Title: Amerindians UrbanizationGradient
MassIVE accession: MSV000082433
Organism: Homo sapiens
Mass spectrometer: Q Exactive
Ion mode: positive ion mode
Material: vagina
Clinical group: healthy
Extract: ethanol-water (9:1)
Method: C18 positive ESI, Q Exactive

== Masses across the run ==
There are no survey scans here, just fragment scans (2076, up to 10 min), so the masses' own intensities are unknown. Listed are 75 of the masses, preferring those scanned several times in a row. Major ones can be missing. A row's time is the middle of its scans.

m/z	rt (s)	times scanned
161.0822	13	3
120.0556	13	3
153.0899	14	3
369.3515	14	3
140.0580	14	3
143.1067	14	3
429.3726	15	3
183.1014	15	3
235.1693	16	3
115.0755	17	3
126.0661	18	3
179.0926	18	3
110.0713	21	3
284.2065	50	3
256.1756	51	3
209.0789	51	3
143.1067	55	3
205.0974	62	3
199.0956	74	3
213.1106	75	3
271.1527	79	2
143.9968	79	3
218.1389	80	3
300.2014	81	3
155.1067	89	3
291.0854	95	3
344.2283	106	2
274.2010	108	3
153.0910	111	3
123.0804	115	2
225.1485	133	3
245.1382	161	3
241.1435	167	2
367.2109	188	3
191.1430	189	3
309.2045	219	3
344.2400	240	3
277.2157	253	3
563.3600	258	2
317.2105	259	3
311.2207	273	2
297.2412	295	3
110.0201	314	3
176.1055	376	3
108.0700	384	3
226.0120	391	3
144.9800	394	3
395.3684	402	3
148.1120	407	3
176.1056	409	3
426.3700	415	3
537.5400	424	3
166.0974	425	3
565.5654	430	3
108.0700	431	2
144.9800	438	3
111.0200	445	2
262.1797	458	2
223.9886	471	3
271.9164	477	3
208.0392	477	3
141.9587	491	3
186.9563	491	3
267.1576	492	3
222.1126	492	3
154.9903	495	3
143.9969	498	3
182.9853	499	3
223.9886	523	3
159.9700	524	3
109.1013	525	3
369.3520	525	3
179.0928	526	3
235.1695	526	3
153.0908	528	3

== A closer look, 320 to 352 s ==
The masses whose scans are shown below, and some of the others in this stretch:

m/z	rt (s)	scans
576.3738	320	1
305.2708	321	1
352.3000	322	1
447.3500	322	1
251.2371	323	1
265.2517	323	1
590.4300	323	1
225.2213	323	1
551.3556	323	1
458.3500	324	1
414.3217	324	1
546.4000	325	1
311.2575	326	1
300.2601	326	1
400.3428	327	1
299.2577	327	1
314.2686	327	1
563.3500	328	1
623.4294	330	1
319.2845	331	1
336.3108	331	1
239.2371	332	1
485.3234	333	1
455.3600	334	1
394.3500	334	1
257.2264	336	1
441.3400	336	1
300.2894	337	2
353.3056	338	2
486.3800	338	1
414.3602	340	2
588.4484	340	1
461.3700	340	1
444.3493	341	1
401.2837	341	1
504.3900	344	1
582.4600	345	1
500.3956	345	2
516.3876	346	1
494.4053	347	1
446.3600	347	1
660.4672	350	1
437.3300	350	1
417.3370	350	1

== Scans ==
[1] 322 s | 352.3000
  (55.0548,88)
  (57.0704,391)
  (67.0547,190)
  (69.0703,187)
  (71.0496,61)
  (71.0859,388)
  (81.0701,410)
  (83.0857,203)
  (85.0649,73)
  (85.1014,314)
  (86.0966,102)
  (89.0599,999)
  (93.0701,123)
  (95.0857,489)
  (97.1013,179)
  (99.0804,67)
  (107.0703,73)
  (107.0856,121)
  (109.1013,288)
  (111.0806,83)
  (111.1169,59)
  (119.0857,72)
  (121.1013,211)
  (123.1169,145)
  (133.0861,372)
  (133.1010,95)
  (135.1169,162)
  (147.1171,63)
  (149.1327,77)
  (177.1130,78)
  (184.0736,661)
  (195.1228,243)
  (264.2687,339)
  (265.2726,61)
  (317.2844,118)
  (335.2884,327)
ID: By mass alone: 149.1327 C11H17+, 147.1171 C11H15+, 135.1169 C10H15+, 123.1169 C9H15+, 119.0857 C9H11+, 111.1169 C8H15+, 109.1013 C8H13+, 107.0856 C8H11+, 107.0703 C4H11O3+, 97.1013 C7H13+, 95.0857 C7H11+, 93.0701 C7H9+, 89.0599 C4H9O2+, 86.0966 C5H12N+, 85.1014 C6H13+, 83.0857 C6H11+, 81.0701 C6H9+, 71.0859 C5H11+, 71.0496 C4H7O+, 69.0703 C5H9+, 67.0547 C5H7+, 57.0704 C4H9+, 55.0548 C4H7+. Formula: undetermined. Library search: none.

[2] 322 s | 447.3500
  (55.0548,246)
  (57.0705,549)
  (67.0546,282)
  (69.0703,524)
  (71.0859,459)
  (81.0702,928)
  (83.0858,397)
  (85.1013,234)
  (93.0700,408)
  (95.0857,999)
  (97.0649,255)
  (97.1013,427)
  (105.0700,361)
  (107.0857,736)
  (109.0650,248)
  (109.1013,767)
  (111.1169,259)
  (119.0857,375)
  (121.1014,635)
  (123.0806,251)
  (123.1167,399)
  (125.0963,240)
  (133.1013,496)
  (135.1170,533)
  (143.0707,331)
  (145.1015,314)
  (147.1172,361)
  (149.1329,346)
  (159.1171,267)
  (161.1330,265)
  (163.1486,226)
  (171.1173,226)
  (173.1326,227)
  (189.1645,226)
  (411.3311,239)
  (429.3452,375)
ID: Precursor loses 2 H2O to 411.3311. By mass alone: 173.1326 C13H17+, 171.1173 C13H15+, 163.1486 C12H19+, 161.1330 C12H17+, 159.1171 C12H15+, 149.1329 C11H17+, 147.1172 C11H15+, 145.1015 C11H13+, 143.0707 C7H11O3+, 135.1170 C10H15+, 123.1167 C9H15+, 119.0857 C9H11+, 111.1169 C8H15+, 109.1013 C8H13+, 107.0857 C8H11+, 105.0700 C8H9+, 97.1013 C7H13+, 95.0857 C7H11+, 93.0700 C7H9+, 85.1013 C6H13+, 83.0858 C6H11+, 81.0702 C6H9+, 71.0859 C5H11+, 69.0703 C5H9+, 67.0546 C5H7+, 57.0705 C4H9+, 55.0548 C4H7+. Formula candidates: C25H51O4S+ 0.32. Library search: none.

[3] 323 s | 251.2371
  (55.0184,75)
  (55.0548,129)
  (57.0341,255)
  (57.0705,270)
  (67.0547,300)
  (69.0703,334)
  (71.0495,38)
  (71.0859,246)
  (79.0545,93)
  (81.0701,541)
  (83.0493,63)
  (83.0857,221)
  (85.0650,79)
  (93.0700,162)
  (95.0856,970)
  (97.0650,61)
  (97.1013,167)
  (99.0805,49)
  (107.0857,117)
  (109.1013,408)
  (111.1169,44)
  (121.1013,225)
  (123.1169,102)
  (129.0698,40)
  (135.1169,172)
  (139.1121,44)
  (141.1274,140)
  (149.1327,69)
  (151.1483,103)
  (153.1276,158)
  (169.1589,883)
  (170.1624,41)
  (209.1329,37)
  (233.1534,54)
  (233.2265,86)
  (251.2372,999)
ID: Ion formula C17H31O+; adduct and structure open. Likely class: Organooxygen compounds.
Peak formulas, by exact mass: 55.0184 C3H3O+ loss of C14H28 | 55.0548 C4H7+ loss of C13H24O | 57.0341 C3H5O+ loss of C14H26 | 57.0705 C4H9+ loss of C13H22O | 67.0547 C5H7+ loss of C12H24O | 69.0703 C5H9+ loss of C12H22O | 71.0859 C5H11+ loss of C12H20O | 79.0545 C6H7+ loss of C11H24O | 81.0701 C6H9+ loss of C11H22O | 83.0493 C5H7O+ loss of C12H24 | 83.0857 C6H11+ loss of C11H20O | 85.0650 C5H9O+ loss of C12H22 | 93.0700 C7H9+ loss of C10H22O | 95.0856 C7H11+ loss of C10H20O | 97.0650 C6H9O+ loss of C11H22 | 97.1013 C7H13+ loss of C10H18O | 99.0805 C6H11O+ loss of C11H20 | 107.0857 C8H11+ loss of C9H20O | 109.1013 C8H13+ loss of C9H18O | 111.1169 C8H15+ loss of C9H16O | 123.1169 C9H15+ loss of C8H16O | 135.1169 C10H15+ loss of C7H16O | 139.1121 C9H15O+ loss of C8H16 | 141.1274 C9H17O+ loss of C8H14 | 149.1327 C11H17+ loss of C6H14O | 151.1483 C11H19+ loss of C6H12O | 153.1276 C10H17O+ loss of C7H14 | 169.1589 C11H21O+ loss of C6H10 | 233.2265 C17H29+ loss of H2O | 251.2372 precursor

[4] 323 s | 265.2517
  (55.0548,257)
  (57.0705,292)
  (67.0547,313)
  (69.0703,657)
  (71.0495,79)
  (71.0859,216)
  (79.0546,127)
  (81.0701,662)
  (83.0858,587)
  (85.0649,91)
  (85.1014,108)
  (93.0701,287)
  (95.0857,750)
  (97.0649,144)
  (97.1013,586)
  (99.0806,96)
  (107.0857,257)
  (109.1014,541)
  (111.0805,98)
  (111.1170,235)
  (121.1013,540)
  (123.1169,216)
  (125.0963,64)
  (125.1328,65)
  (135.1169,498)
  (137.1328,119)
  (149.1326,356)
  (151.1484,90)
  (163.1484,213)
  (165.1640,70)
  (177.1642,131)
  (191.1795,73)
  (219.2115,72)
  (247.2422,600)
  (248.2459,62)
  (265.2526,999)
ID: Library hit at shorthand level: FA 18:1 | C18H34O2 | [M+H-H2O]+.
Peak formulas, by exact mass: 55.0548 C4H7+ | 57.0705 C4H9+ | 67.0547 C5H7+ loss of C13H26O | 69.0703 C5H9+ loss of C13H24O | 71.0495 C4H7O+ loss of C14H26 | 71.0859 C5H11+ loss of C13H22O | 79.0546 C6H7+ loss of C12H26O | 81.0701 C6H9+ loss of C12H24O | 83.0858 C6H11+ loss of C12H22O | 85.0649 C5H9O+ loss of C13H24 | 85.1014 C6H13+ loss of C12H20O | 93.0701 C7H9+ loss of C11H24O | 95.0857 C7H11+ loss of C11H22O | 97.0649 C6H9O+ loss of C12H24 | 97.1013 C7H13+ loss of C11H20O | 99.0806 C6H11O+ loss of C12H22 | 107.0857 C8H11+ loss of C10H22O | 109.1014 C8H13+ loss of C10H20O | 111.0805 C7H11O+ loss of C11H22 | 111.1170 C8H15+ loss of C10H18O | 123.1169 C9H15+ loss of C9H18O | 125.1328 C9H17+ loss of C9H16O | 135.1169 C10H15+ loss of C8H18O | 137.1328 C10H17+ loss of C8H16O | 149.1326 C11H17+ loss of C7H16O | 151.1484 C11H19+ loss of C7H14O | 163.1484 C12H19+ loss of C6H14O | 165.1640 C12H21+ loss of C6H12O | 177.1642 C13H21+ loss of C5H12O | 191.1795 C14H23+ loss of C4H10O | 247.2422 C18H31+ loss of H2O | 265.2526 precursor

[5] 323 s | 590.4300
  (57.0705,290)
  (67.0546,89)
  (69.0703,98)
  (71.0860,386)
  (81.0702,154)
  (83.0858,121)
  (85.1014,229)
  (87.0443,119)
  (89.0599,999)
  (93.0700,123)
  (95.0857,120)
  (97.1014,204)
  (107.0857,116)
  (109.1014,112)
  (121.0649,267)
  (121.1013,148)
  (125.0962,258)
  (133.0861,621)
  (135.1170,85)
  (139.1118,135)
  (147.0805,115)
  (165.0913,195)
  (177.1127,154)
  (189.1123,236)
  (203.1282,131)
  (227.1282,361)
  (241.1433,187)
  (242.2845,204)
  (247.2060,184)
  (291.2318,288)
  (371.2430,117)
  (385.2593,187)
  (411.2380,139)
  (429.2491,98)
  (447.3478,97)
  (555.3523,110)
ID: Tentative composition C31H60NO9+.
Peak formulas, by exact mass: 57.0705 C4H9+ | 67.0546 C5H7+ | 69.0703 C5H9+ | 71.0860 C5H11+ | 81.0702 C6H9+ | 83.0858 C6H11+ | 85.1014 C6H13+ | 87.0443 C4H7O2+ | 93.0700 C7H9+ | 95.0857 C7H11+ | 97.1014 C7H13+ | 107.0857 C8H11+ | 109.1014 C8H13+ | 121.0649 C8H9O+ | 135.1170 C10H15+ | 139.1118 C9H15O+ | 147.0805 C10H11O+ | 165.0913 C10H13O2+ | 189.1123 C9H17O4+ | 203.1282 C10H19O4+ | 227.1282 C12H19O4+ | 241.1433 C13H21O4+ | 242.2845 C16H36N+ | 247.2060 C17H27O+ | 291.2318 C19H31O2+ | 371.2430 C20H35O6+ | 385.2593 C21H37O6+ | 447.3478 C28H47O4+

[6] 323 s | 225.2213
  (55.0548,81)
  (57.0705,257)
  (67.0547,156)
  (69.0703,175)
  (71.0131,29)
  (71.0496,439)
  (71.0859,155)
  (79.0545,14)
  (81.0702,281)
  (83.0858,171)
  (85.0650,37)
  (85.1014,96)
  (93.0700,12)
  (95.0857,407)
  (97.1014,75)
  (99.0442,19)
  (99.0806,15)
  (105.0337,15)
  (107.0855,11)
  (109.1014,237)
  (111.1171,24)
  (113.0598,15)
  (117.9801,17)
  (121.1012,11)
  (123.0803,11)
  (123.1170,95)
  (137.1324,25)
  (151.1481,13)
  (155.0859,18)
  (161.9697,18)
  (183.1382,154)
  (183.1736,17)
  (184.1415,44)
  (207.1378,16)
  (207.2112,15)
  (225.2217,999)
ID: Ion formula C15H29O+; adduct and structure open.
Peak formulas, by exact mass: 55.0548 C4H7+ loss of C11H22O | 57.0705 C4H9+ loss of C11H20O | 67.0547 C5H7+ loss of C10H22O | 69.0703 C5H9+ loss of C10H20O | 71.0496 C4H7O+ loss of C11H22 | 71.0859 C5H11+ loss of C10H18O | 81.0702 C6H9+ loss of C9H20O | 83.0858 C6H11+ loss of C9H18O | 85.0650 C5H9O+ loss of C10H20 | 85.1014 C6H13+ loss of C9H16O | 95.0857 C7H11+ loss of C8H18O | 97.1014 C7H13+ loss of C8H16O | 109.1014 C8H13+ loss of C7H16O | 111.1171 C8H15+ loss of C7H14O | 123.1170 C9H15+ loss of C6H14O | 137.1324 C10H17+ loss of C5H12O | 225.2217 precursor

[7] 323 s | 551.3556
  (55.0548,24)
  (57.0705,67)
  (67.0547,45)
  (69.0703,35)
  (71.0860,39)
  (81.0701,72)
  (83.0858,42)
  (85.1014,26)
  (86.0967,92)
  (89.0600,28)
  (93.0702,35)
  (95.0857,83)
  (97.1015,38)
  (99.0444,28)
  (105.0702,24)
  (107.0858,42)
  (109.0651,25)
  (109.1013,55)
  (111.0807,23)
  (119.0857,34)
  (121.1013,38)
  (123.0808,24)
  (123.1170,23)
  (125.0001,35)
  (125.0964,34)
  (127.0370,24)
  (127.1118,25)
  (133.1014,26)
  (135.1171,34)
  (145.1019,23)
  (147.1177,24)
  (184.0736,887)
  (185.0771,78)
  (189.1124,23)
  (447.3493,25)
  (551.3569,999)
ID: By mass alone: 109.1013 C8H13+, 95.0857 C7H11+, 86.0967 C5H12N+, 81.0701 C6H9+, 67.0547 C5H7+, 57.0705 C4H9+. Formula: undetermined. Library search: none.

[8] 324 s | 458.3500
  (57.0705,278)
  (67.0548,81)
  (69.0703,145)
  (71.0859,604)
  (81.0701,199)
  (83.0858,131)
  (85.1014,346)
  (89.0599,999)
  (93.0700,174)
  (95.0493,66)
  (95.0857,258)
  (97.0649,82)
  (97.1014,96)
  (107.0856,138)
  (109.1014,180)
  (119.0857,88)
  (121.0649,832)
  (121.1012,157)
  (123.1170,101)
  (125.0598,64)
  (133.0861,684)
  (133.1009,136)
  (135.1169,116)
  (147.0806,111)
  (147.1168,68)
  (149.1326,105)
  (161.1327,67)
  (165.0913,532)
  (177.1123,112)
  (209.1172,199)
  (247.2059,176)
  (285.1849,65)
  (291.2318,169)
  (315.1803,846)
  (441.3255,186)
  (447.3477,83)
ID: Likely formula C25H44O6 ([M+NH4]+, ion C25H48NO6+).
Peak formulas, by exact mass: 57.0705 C4H9+ | 67.0548 C5H7+ | 69.0703 C5H9+ | 71.0859 C5H11+ | 81.0701 C6H9+ | 83.0858 C6H11+ | 85.1014 C6H13+ | 93.0700 C7H9+ | 95.0493 C6H7O+ | 95.0857 C7H11+ | 97.0649 C6H9O+ | 97.1014 C7H13+ | 107.0856 C8H11+ | 109.1014 C8H13+ | 119.0857 C9H11+ | 121.0649 C8H9O+ | 123.1170 C9H15+ | 125.0598 C7H9O2+ | 135.1169 C10H15+ | 147.0806 C10H11O+ | 147.1168 C11H15+ | 149.1326 C11H17+ | 161.1327 C12H17+ | 165.0913 C10H13O2+ | 209.1172 C12H17O3+ | 247.2059 C17H27O+ | 315.1803 C16H27O6+ loss of C9H21N
Candidates for C25H44O6 [M+NH4]+, with the chance of each: CCCCCCC(C)(C)c1ccc(OCCOCCOCCOCCOCCO)cc1 (15%) | CCCCCCCCCc1ccc(OCCOCCOCCOCCOCCO)cc1 (12%) | none of these (73%)

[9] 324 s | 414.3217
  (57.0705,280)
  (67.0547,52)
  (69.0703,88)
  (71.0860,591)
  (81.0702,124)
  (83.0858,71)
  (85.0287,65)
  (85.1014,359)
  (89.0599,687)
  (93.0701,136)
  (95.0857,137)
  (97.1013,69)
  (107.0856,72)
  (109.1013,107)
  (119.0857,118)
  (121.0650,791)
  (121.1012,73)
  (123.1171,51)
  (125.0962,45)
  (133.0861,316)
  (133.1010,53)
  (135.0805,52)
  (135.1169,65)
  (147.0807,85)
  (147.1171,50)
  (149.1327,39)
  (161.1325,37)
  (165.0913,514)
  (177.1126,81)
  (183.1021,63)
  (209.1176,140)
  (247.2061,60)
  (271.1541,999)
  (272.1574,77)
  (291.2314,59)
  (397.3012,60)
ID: [M+NH4]+ of C23H40O5; a weak lead is nonoxynol 4, CCCCCCCCCc1ccc(OCCOCCOCCOCCO)cc1 or something close to it.
Peak formulas, by exact mass: 57.0705 C4H9+ | 67.0547 C5H7+ | 69.0703 C5H9+ | 71.0860 C5H11+ | 81.0702 C6H9+ | 83.0858 C6H11+ | 85.0287 C4H5O2+ | 85.1014 C6H13+ | 93.0701 C7H9+ | 95.0857 C7H11+ | 97.1013 C7H13+ | 107.0856 C8H11+ | 109.1013 C8H13+ | 119.0857 C9H11+ | 121.0650 C8H9O+ | 123.1171 C9H15+ | 135.0805 C9H11O+ | 135.1169 C10H15+ | 147.0807 C10H11O+ | 147.1171 C11H15+ | 165.0913 C10H13O2+ | 183.1021 C10H15O3+ | 209.1176 C12H17O3+ | 271.1541 C14H23O5+ loss of C9H21N

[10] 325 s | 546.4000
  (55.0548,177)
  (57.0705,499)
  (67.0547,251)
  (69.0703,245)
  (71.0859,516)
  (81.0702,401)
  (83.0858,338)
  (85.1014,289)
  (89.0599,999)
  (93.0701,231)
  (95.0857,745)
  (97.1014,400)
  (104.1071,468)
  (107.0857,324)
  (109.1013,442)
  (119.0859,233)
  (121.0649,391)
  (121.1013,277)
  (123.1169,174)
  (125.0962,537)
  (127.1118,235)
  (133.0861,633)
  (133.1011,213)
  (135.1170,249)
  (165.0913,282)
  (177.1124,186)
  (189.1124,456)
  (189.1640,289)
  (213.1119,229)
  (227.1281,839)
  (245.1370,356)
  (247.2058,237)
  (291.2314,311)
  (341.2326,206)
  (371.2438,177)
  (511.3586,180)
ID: Ion formula C29H56NO8+; adduct and structure open.
Peak formulas, by exact mass: 55.0548 C4H7+ | 57.0705 C4H9+ | 67.0547 C5H7+ | 69.0703 C5H9+ | 71.0859 C5H11+ | 81.0702 C6H9+ | 83.0858 C6H11+ | 85.1014 C6H13+ | 93.0701 C7H9+ | 95.0857 C7H11+ | 97.1014 C7H13+ | 107.0857 C8H11+ | 109.1013 C8H13+ | 119.0859 C9H11+ | 121.0649 C8H9O+ | 123.1169 C9H15+ | 127.1118 C8H15O+ | 135.1170 C10H15+ | 165.0913 C10H13O2+ | 189.1124 C9H17O4+ | 189.1640 C14H21+ | 213.1119 C11H17O4+ | 227.1281 C12H19O4+ | 247.2058 C17H27O+ | 291.2314 C19H31O2+ | 341.2326 C19H33O5+ | 371.2438 C20H35O6+ loss of C9H21NO2

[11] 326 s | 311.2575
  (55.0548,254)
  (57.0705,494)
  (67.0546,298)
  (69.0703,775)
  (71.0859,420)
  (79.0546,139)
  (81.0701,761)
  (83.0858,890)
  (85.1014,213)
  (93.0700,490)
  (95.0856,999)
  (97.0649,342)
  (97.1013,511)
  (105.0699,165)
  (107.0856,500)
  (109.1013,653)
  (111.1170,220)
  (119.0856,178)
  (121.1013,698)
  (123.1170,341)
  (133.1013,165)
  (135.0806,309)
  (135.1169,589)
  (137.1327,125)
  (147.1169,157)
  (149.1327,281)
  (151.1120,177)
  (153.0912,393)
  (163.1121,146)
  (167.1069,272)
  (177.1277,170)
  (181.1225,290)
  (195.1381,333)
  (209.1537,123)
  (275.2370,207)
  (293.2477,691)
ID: Ion formula C19H35O3+; adduct and structure open.
Peak formulas, by exact mass: 55.0548 C4H7+ | 57.0705 C4H9+ | 67.0546 C5H7+ | 69.0703 C5H9+ | 71.0859 C5H11+ | 79.0546 C6H7+ | 81.0701 C6H9+ | 83.0858 C6H11+ | 85.1014 C6H13+ | 93.0700 C7H9+ | 95.0856 C7H11+ | 97.0649 C6H9O+ | 97.1013 C7H13+ | 105.0699 C8H9+ | 107.0856 C8H11+ | 109.1013 C8H13+ | 111.1170 C8H15+ | 119.0856 C9H11+ | 123.1170 C9H15+ loss of C10H20O3 | 135.0806 C9H11O+ | 135.1169 C10H15+ loss of C9H20O3 | 137.1327 C10H17+ loss of C9H18O3 | 147.1169 C11H15+ | 149.1327 C11H17+ loss of C8H18O3 | 151.1120 C10H15O+ loss of C9H20O2 | 153.0912 C9H13O2+ loss of C10H22O | 163.1121 C11H15O+ | 167.1069 C10H15O2+ loss of C9H20O | 181.1225 C11H17O2+ loss of C8H18O | 195.1381 C12H19O2+ loss of C7H16O | 209.1537 C13H21O2+ loss of C6H14O | 275.2370 C19H31O+ loss of 2 H2O | 293.2477 C19H33O2+ loss of H2O

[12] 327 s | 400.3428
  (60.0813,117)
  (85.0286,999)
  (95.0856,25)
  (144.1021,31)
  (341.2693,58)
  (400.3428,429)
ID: Ion formula C23H46NO4+; adduct and structure open. Likely class: Fatty Acyls.
Peak formulas, by exact mass: 60.0813 C3H10N+ | 85.0286 C4H5O2+ | 341.2693 C20H37O4+ loss of C3H9N | 400.3428 precursor

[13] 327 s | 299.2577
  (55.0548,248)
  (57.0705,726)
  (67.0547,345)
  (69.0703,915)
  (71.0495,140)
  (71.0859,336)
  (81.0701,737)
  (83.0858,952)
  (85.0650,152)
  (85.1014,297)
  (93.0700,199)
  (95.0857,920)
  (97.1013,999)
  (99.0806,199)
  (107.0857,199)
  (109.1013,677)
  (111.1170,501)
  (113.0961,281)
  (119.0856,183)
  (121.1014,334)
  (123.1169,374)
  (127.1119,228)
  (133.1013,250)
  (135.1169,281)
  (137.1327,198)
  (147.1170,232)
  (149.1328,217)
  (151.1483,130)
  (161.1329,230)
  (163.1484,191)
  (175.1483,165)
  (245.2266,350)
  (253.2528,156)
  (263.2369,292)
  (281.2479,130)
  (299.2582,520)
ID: Ion formula C18H35O3+; adduct and structure open. Likely class: Fatty Acyls.
Peak formulas, by exact mass: 55.0548 C4H7+ | 57.0705 C4H9+ | 67.0547 C5H7+ | 69.0703 C5H9+ | 71.0495 C4H7O+ | 71.0859 C5H11+ | 81.0701 C6H9+ | 83.0858 C6H11+ | 85.0650 C5H9O+ | 85.1014 C6H13+ | 93.0700 C7H9+ | 95.0857 C7H11+ | 97.1013 C7H13+ | 99.0806 C6H11O+ | 107.0857 C8H11+ | 109.1013 C8H13+ loss of C10H22O3 | 111.1170 C8H15+ loss of C10H20O3 | 113.0961 C7H13O+ loss of C11H22O2 | 119.0856 C9H11+ | 123.1169 C9H15+ loss of C9H20O3 | 127.1119 C8H15O+ loss of C10H20O2 | 135.1169 C10H15+ | 137.1327 C10H17+ loss of C8H18O3 | 147.1170 C11H15+ | 149.1328 C11H17+ | 151.1483 C11H19+ loss of C7H16O3 | 161.1329 C12H17+ | 163.1484 C12H19+ | 245.2266 C18H29+ loss of 3 H2O | 253.2528 C17H33O+ loss of CH2O2 | 263.2369 C18H31O+ loss of 2 H2O | 281.2479 C18H33O2+ loss of H2O | 299.2582 precursor

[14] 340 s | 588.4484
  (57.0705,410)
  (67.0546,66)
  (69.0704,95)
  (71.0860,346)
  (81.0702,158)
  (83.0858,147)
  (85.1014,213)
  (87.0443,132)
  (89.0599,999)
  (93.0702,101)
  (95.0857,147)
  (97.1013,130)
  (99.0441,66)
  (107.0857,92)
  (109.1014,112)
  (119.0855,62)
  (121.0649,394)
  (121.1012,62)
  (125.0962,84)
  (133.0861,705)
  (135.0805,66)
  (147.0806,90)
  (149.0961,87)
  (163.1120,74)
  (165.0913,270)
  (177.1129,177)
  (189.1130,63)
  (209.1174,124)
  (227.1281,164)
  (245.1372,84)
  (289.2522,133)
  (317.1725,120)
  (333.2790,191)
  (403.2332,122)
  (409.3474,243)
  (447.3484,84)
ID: [M+NH4]+ of C32H58O8; a weak lead is CCCCCCCCCCCCc1ccc(OCCOCCOCCOCCOCCOCCOCCO)cc1 or something close to it.
Peak formulas, by exact mass: 57.0705 C4H9+ | 67.0546 C5H7+ | 69.0704 C5H9+ | 71.0860 C5H11+ | 81.0702 C6H9+ | 83.0858 C6H11+ | 85.1014 C6H13+ | 87.0443 C4H7O2+ | 93.0702 C7H9+ | 95.0857 C7H11+ | 97.1013 C7H13+ | 99.0441 C5H7O2+ | 107.0857 C8H11+ | 109.1014 C8H13+ | 119.0855 C9H11+ | 121.0649 C8H9O+ | 135.0805 C9H11O+ | 147.0806 C10H11O+ | 149.0961 C10H13O+ | 163.1120 C11H15O+ | 165.0913 C10H13O2+ | 189.1130 C9H17O4+ | 209.1174 C12H17O3+ | 227.1281 C12H19O4+ | 245.1372 C12H21O5+ | 289.2522 C20H33O+ | 403.2332 C20H35O8+ loss of C12H27N | 409.3474 C29H45O+
Candidates for C32H58O8 [M+NH4]+, with the chance of each: CCCCCCCCCCCCc1ccc(OCCOCCOCCOCCOCCOCCOCCO)cc1 (9%) | CCCCCCCCCCC(C)c1ccc(OCCOCCOCCOCCOCCOCCOCCO)cc1 (in silico) (3%) | none of these (88%)

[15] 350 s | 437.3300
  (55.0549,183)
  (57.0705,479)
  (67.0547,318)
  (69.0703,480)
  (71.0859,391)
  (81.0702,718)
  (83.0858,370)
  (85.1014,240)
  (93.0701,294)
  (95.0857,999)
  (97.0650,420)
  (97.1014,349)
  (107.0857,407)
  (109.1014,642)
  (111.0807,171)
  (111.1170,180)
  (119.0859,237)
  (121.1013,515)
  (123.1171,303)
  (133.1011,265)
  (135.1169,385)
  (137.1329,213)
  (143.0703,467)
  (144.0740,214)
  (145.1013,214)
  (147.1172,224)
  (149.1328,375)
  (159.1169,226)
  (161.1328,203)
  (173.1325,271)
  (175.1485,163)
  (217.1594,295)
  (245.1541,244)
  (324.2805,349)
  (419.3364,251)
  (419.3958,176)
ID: By mass alone: 173.1325 C13H17+, 161.1328 C12H17+, 159.1169 C12H15+, 149.1328 C11H17+, 147.1172 C11H15+, 145.1013 C11H13+, 137.1329 C10H17+, 135.1169 C10H15+, 123.1171 C9H15+, 119.0859 C9H11+, 111.1170 C8H15+, 109.1014 C8H13+, 107.0857 C8H11+, 97.1014 C7H13+, 97.0650 C6H9O+, 95.0857 C7H11+, 93.0701 C7H9+, 85.1014 C6H13+, 83.0858 C6H11+, 81.0702 C6H9+, 71.0859 C5H11+, 69.0703 C5H9+, 67.0547 C5H7+, 57.0705 C4H9+, 55.0549 C4H7+. Formula: undetermined. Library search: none.

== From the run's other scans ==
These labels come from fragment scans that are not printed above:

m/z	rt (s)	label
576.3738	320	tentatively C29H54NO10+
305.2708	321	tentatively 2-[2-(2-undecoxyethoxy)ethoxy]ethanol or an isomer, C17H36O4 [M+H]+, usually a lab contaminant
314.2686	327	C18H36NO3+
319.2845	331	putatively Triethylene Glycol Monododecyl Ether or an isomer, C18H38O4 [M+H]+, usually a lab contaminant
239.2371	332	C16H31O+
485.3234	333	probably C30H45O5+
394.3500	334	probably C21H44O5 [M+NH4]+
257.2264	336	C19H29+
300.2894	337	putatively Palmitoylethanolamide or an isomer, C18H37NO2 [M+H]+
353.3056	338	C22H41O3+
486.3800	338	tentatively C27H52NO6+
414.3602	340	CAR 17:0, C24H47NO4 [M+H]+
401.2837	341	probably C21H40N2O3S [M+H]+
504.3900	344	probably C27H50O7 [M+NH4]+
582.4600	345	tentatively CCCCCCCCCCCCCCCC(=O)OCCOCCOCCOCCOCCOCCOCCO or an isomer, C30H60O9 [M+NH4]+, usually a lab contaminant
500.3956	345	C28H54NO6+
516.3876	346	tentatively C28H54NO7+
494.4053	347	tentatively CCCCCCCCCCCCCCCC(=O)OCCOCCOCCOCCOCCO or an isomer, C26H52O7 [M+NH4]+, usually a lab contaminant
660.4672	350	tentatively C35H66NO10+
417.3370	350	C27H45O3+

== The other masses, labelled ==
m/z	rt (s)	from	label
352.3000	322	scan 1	unknown
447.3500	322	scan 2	unknown
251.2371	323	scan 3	C17H31O+
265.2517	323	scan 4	putatively FA 18:1, C18H34O2 [M+H-H2O]+
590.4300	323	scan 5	tentatively C31H60NO9+
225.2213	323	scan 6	C15H29O+
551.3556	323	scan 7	unknown
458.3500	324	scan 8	probably C25H44O6 [M+NH4]+
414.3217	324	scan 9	tentatively nonoxynol 4 or an isomer, C23H40O5 [M+NH4]+, usually a lab contaminant
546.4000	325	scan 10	C29H56NO8+
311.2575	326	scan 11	C19H35O3+
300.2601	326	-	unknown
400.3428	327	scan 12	C23H46NO4+
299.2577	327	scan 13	C18H35O3+
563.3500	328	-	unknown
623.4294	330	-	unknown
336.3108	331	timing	probably [M+NH4]+ of the molecule that gives 319.2845 (putatively Triethylene Glycol Monododecyl Ether or an isomer), usually a lab contaminant
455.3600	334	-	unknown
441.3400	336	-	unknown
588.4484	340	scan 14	tentatively CCCCCCCCCCCCc1ccc(OCCOCCOCCOCCOCCOCCOCCO)cc1 or an isomer, C32H58O8 [M+NH4]+, usually a lab contaminant
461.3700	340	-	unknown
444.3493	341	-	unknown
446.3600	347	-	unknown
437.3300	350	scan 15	unknown

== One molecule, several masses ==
- At 331 s, 2 masses probably come from one molecule, putatively Triethylene Glycol Monododecyl Ether or an isomer (C18H38O4), usually a lab contaminant: 319.2845 [M+H]+ and 336.3108 [M+NH4]+.